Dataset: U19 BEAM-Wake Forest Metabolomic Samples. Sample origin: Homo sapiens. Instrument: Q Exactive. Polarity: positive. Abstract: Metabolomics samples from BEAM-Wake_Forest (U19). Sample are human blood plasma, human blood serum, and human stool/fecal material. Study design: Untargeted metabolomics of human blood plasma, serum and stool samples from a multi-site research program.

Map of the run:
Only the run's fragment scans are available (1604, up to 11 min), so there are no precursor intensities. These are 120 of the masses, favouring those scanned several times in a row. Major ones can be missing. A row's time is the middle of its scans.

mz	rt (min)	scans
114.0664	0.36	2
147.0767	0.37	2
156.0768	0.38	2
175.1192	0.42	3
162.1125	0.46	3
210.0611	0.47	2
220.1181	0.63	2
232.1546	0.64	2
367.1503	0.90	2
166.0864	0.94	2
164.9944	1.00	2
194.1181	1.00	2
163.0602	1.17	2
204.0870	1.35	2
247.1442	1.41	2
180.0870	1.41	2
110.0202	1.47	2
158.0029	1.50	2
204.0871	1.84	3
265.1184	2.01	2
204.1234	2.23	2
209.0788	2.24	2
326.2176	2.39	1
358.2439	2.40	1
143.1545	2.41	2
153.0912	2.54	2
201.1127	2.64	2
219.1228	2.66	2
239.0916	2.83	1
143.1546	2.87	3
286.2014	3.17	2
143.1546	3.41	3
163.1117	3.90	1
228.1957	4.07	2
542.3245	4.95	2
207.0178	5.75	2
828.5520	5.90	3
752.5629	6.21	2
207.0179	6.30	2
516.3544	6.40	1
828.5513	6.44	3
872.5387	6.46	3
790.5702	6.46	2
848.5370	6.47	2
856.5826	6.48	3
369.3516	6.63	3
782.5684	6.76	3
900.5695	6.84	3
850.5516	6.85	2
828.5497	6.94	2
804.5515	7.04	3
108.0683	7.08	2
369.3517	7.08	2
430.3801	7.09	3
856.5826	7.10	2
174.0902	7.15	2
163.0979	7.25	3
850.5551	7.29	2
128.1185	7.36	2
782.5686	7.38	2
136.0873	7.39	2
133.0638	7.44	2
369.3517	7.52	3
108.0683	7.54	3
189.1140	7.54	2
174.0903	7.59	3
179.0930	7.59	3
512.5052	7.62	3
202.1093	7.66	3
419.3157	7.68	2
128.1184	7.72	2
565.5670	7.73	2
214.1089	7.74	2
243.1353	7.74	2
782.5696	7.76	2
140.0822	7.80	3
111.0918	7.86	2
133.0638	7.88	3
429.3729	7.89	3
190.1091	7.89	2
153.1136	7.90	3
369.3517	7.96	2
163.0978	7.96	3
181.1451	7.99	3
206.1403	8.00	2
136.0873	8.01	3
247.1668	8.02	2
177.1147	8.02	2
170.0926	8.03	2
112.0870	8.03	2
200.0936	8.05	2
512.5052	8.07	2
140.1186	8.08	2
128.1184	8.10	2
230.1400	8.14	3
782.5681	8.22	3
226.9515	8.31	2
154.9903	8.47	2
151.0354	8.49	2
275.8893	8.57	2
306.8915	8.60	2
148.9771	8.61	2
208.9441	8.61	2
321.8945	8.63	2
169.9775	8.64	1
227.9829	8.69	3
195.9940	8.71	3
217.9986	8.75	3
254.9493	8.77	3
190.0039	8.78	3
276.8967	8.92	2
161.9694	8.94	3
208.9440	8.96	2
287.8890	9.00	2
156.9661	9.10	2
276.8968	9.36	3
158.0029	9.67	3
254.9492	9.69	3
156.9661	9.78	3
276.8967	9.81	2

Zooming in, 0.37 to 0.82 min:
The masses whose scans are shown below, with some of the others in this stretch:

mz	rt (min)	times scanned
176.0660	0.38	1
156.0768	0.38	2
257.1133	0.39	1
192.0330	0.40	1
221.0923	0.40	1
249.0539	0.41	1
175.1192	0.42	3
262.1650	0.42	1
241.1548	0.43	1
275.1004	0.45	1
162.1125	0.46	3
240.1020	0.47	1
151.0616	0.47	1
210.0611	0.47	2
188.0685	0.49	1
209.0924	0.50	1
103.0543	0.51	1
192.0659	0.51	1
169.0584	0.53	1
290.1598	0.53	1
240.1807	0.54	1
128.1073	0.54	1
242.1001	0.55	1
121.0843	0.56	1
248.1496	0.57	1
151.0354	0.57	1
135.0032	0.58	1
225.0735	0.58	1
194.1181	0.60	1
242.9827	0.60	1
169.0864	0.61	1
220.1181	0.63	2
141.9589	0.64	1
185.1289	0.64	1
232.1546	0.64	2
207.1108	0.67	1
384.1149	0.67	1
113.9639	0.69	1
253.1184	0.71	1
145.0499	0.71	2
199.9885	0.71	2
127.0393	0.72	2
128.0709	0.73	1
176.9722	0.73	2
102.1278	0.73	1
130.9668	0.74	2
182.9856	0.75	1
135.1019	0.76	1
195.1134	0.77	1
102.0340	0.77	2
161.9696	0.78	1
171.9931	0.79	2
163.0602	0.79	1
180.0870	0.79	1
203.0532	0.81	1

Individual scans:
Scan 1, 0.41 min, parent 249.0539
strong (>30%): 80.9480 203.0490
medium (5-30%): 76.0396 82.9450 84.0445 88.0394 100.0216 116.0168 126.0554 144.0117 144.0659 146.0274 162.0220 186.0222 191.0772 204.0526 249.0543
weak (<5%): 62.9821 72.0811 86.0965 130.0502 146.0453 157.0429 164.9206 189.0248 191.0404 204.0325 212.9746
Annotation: C8H13N2O5S+; most likely C8H12N2O5S as [M+H]+. No structure assigned. A better scan would help confirm this. (p = 0.84).
Peak formulas, by exact mass: 249.0543 C8H13N2O5S+ (precursor); 203.0490 C7H11N2O3S+ loss of CH2O2; 186.0222 C7H8NO3S+ loss of CH5NO2; 162.0220 C5H8NO3S+ loss of C3H5NO2; 146.0274 C5H8NO2S+; 144.0659 C6H10NO3+; 144.0117 C5H6NO2S+; 130.0502 C5H8NO3+; 126.0554 C6H8NO2+; 116.0168 C4H6NOS+; 100.0216 C4H6NS+; 88.0394 C3H6NO2+; 84.0445 C4H6NO+; 76.0396 C2H6NO2+
Ranked candidates for C8H12N2O5S [M+H]+: CC1(C(=O)O)NC(C(=O)NCC(=O)O)CS1 (in silico): 0.14; not listed: 0.86

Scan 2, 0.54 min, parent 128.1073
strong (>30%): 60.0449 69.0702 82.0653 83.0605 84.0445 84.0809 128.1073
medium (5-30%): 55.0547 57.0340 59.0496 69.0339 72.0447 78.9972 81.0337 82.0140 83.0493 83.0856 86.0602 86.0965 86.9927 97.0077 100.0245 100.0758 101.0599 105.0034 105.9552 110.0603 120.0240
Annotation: Best ion formula, uncertain: C7H14NO+. (p = 0.71).
Peak formulas, by exact mass: 128.1073 C7H14NO+ (precursor); 100.0758 C5H10NO+ loss of C2H4; 86.0965 C5H12N+ loss of C2H2O; 86.0602 C4H8NO+ loss of C3H6; 84.0809 C5H10N+ loss of C2H4O; 84.0445 C4H6NO+ loss of C3H8; 83.0856 C6H11+ loss of CH3NO; 83.0493 C5H7O+ loss of C2H7N; 82.0653 C5H8N+ loss of C2H6O; 72.0447 C3H6NO+ loss of C4H8; 69.0702 C5H9+ loss of C2H5NO; 69.0339 C4H5O+ loss of C3H9N; 60.0449 C2H6NO+ loss of C5H8; 59.0496 C3H7O+ loss of C4H7N; 57.0340 C3H5O+ loss of C4H9N; 55.0547 C4H7+ loss of C3H7NO

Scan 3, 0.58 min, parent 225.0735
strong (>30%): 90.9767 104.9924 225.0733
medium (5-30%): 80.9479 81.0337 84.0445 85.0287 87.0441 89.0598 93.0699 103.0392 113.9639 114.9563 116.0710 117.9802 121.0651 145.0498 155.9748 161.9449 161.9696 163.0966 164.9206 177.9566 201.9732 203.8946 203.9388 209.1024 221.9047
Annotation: Best ion formula, uncertain: C9H14NaO5+. This ion alone may not settle the call. Much of the strong signal is not assigned to this ion.

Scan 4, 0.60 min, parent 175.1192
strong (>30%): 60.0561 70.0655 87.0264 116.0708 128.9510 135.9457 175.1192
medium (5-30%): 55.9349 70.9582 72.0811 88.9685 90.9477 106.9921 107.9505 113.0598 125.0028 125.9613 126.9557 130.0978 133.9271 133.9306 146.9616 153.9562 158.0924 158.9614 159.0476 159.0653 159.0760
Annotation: Ion formula C6H15N4O2+; adduct and structure open. Much of the strong signal is not assigned to this ion.

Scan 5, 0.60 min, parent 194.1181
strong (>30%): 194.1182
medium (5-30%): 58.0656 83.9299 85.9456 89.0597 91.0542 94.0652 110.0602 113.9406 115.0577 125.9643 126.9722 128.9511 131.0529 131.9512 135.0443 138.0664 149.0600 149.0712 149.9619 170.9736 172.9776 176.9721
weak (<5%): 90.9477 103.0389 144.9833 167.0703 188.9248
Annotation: Best ion formula, uncertain: C11H16NO2+. A better scan would help confirm this.

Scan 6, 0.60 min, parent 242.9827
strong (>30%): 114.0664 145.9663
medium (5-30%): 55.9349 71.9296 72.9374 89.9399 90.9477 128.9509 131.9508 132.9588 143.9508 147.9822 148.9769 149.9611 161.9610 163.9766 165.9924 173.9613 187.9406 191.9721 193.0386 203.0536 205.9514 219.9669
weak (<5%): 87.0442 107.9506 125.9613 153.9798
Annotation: Likely inorganic or metal-containing ion. (p = 0.80)

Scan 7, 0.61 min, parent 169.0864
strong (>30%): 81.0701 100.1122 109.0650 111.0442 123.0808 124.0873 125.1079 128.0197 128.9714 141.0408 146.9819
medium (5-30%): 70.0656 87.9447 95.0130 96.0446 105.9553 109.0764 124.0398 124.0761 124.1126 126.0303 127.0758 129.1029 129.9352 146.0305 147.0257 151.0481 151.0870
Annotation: Losses from the precursor: C2H2O to 127.0758, CH2O2 to 123.0808, C2H4O2 to 109.0650. Small ions: 127.0758 C7H11O2+, 124.0873 C6H10N3+, 124.0761 C7H10NO+, 124.0398 C6H6NO2+, 123.0808 C8H11O+, 111.0442 C6H7O2+, 109.0764 C6H9N2+, 109.0650 C7H9O+, 96.0446 C5H6NO+, 95.0130 C5H3O2+, 81.0701 C6H9+. No confident formula. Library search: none.

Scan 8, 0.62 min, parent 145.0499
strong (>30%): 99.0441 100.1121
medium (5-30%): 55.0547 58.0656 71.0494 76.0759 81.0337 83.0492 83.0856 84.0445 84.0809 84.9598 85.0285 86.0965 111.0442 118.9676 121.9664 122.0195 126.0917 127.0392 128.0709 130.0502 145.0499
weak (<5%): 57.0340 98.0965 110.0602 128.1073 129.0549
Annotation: Best ion formula, uncertain: C6H9O4+.

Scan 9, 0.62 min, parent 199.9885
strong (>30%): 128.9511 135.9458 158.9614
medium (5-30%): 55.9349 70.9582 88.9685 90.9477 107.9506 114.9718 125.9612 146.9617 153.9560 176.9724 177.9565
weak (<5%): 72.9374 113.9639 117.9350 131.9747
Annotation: Likely inorganic or metal-containing ion. (p = 0.80)

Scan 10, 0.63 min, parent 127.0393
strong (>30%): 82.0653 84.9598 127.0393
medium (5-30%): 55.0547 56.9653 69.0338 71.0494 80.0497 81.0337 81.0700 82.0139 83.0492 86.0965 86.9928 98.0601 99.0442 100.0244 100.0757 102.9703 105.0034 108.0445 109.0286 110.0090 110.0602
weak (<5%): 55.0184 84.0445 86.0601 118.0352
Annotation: Ion formula C6H7O3+; adduct and structure open. A better scan would help confirm this. Much of the strong signal is not assigned to this ion.

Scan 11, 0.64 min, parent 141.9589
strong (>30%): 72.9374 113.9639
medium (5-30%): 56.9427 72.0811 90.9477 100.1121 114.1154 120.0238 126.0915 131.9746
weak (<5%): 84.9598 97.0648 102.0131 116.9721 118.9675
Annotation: Likely inorganic or metal-containing ion. (p = 0.80)

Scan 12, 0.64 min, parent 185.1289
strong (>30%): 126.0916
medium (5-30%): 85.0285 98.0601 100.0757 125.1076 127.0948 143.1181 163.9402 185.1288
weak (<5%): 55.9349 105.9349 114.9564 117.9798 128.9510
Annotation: C9H17N2O2+; most likely C9H16N2O2 as [M+H]+. No structure assigned. (p = 0.87).
Peak formulas, by exact mass: 185.1288 C9H17N2O2+ (precursor); 143.1181 C7H15N2O+ loss of C2H2O; 126.0916 C7H12NO+ loss of C2H5NO; 125.1076 C7H13N2+ loss of C2H4O2; 100.0757 C5H10NO+ loss of C4H7NO; 98.0601 C5H8NO+ loss of C4H9NO; 85.0285 C4H5O2+
Ranked candidates for C9H16N2O2 [M+H]+: N-[3-(2-oxopyrrolidin-1-yl)propyl]acetamide, CC(=O)NCCCN1CCCC1=O: 0.51; not listed: 0.49

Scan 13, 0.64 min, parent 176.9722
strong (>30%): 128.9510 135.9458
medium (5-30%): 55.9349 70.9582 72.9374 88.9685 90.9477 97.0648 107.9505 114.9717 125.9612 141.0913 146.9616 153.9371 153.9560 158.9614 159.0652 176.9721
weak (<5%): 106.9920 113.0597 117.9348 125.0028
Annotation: Likely inorganic or metal-containing ion. (p = 0.80)

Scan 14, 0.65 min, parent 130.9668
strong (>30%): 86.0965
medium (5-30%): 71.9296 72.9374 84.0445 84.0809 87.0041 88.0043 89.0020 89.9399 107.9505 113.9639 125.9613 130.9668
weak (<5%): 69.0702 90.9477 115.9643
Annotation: Probably not a sample metabolite as such: iron adduct ion, FeC2H5NO2+. A better scan would help confirm this. (p = 0.95)

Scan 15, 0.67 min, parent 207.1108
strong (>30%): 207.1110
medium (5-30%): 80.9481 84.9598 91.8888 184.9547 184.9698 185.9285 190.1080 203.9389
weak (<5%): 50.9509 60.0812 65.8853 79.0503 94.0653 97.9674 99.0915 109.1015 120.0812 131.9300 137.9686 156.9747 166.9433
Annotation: Comes out with scan 12, and together they fit one molecule, C9H16N2O2, as [M+H]+ there and [M+Na]+ here. From this scan alone: Likely inorganic or metal-containing ion. A better scan would help confirm this. (p = 0.78)

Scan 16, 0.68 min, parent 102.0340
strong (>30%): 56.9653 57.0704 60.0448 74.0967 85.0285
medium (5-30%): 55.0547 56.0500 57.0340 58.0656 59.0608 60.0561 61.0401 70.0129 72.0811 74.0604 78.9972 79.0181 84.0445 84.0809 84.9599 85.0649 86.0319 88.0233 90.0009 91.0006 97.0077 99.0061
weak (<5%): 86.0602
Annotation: No confident formula. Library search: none.

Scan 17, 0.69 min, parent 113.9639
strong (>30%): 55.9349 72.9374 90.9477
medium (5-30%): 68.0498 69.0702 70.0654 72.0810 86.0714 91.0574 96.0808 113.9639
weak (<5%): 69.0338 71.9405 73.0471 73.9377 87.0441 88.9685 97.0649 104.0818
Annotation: Probably not a sample metabolite as such: iron adduct ion, FeC2H4NO+. (p = 0.97)

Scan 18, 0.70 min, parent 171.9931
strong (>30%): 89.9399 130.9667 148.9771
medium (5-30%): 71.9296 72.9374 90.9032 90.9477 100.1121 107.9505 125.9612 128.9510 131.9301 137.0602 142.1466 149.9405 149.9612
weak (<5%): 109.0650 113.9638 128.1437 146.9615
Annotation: Likely inorganic or metal-containing ion. (p = 0.80)

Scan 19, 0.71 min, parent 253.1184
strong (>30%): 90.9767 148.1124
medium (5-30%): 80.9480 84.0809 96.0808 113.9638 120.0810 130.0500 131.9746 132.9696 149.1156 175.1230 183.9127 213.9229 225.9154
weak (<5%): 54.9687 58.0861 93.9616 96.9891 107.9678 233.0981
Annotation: Ion formula C12H17N2O4+; adduct and structure open. A better scan would help confirm this. (p = 0.97).
Peak formulas, by exact mass: 175.1230 C11H15N2+ loss of CH2O4; 148.1124 C10H14N+; 130.0500 C5H8NO3+; 120.0810 C8H10N+; 96.0808 C6H10N+; 84.0809 C5H10N+

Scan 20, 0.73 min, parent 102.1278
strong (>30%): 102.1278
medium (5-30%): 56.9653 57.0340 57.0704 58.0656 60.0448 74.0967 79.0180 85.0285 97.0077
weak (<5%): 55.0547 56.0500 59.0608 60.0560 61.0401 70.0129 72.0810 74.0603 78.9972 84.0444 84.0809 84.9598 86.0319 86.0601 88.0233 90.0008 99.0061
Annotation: C6H16N+; most likely C6H15N as [M+H]+. No structure assigned.

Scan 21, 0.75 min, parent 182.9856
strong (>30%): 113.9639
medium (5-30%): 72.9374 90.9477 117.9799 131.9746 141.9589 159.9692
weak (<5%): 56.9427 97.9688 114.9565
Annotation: Likely inorganic or metal-containing ion. (p = 0.80)

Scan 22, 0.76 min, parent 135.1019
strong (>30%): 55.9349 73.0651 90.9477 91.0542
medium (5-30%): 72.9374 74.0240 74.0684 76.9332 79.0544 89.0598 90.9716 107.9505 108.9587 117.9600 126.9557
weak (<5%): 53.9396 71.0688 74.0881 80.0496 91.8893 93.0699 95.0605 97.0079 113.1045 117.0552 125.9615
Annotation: Ion formula C6H15O3+; adduct and structure open. A better scan would help confirm this.

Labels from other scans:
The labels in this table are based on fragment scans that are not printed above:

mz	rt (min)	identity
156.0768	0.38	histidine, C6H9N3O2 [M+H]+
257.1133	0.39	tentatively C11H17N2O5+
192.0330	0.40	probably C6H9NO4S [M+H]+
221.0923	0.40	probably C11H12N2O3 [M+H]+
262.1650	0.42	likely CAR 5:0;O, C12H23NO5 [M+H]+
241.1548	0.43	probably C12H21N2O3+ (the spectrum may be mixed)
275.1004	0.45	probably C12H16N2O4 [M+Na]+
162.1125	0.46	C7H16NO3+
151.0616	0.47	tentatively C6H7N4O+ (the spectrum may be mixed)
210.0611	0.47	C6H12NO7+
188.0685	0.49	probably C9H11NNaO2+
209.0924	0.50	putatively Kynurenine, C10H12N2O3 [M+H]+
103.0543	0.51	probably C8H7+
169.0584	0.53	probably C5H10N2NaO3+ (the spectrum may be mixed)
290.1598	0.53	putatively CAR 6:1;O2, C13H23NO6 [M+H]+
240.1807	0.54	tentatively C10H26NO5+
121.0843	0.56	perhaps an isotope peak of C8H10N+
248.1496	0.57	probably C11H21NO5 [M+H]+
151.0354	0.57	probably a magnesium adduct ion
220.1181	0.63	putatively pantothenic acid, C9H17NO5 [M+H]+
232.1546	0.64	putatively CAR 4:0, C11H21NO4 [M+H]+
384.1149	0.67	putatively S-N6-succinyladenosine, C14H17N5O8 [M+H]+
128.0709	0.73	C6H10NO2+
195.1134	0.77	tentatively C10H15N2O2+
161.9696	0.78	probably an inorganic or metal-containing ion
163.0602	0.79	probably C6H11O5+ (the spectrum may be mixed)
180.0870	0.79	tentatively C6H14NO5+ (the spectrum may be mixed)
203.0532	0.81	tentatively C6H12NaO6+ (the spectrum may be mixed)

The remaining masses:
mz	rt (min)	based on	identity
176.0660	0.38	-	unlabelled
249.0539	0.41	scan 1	probably C8H12N2O5S [M+H]+
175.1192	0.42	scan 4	probably C6H15N4O2+ (the spectrum may be mixed)
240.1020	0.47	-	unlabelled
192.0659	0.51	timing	probably [M+H-NH3]+ of the molecule that gives 209.0924 (putatively Kynurenine)
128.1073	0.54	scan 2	tentatively C7H14NO+
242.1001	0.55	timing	probably [M+Na]+ of the molecule that gives 220.1181 (putatively pantothenic acid)
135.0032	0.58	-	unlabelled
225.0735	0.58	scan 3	tentatively C9H14NaO5+ (the spectrum may be mixed)
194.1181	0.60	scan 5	tentatively C11H16NO2+
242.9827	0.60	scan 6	probably an inorganic or metal-containing ion
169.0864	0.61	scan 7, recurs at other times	unlabelled (perhaps background, or a peak's tail)
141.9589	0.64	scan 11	probably an inorganic or metal-containing ion
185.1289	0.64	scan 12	probably C9H16N2O2 [M+H]+
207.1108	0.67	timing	probably [M+Na]+ of the molecule that gives 185.1289 (C9H16N2O2)
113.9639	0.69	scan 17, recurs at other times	probably an iron adduct ion (perhaps background, or a peak's tail)
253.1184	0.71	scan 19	probably C12H17N2O4+
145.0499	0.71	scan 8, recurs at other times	tentatively C6H9O4+ (perhaps background, or a peak's tail)
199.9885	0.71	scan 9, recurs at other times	probably an inorganic or metal-containing ion (perhaps background, or a peak's tail)
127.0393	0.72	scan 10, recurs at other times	probably C6H7O3+ (the spectrum may be mixed) (perhaps background, or a peak's tail)
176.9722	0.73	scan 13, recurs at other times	probably an inorganic or metal-containing ion (perhaps background, or a peak's tail)
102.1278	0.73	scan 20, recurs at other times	probably C6H15N [M+H]+ (perhaps background, or a peak's tail)
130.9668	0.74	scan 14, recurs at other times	probably an iron adduct ion (perhaps background, or a peak's tail)
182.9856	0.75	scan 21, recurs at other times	probably an inorganic or metal-containing ion (perhaps background, or a peak's tail)
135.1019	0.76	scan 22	probably C6H15O3+
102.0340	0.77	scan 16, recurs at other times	unlabelled (perhaps background, or a peak's tail)
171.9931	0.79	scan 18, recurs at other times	probably an inorganic or metal-containing ion (perhaps background, or a peak's tail)

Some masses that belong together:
- At 0.50 min, 2 masses probably come from one molecule, putatively Kynurenine (C10H12N2O3): 209.0924 [M+H]+ and 192.0659 [M+H-NH3]+.
- At 0.63 min, 2 masses probably come from one molecule, putatively pantothenic acid (C9H17NO5): 220.1181 [M+H]+ and 242.1001 [M+Na]+.
- At 0.64 min, 2 masses probably come from one molecule, C9H16N2O2: 185.1289 [M+H]+ and 207.1108 [M+Na]+.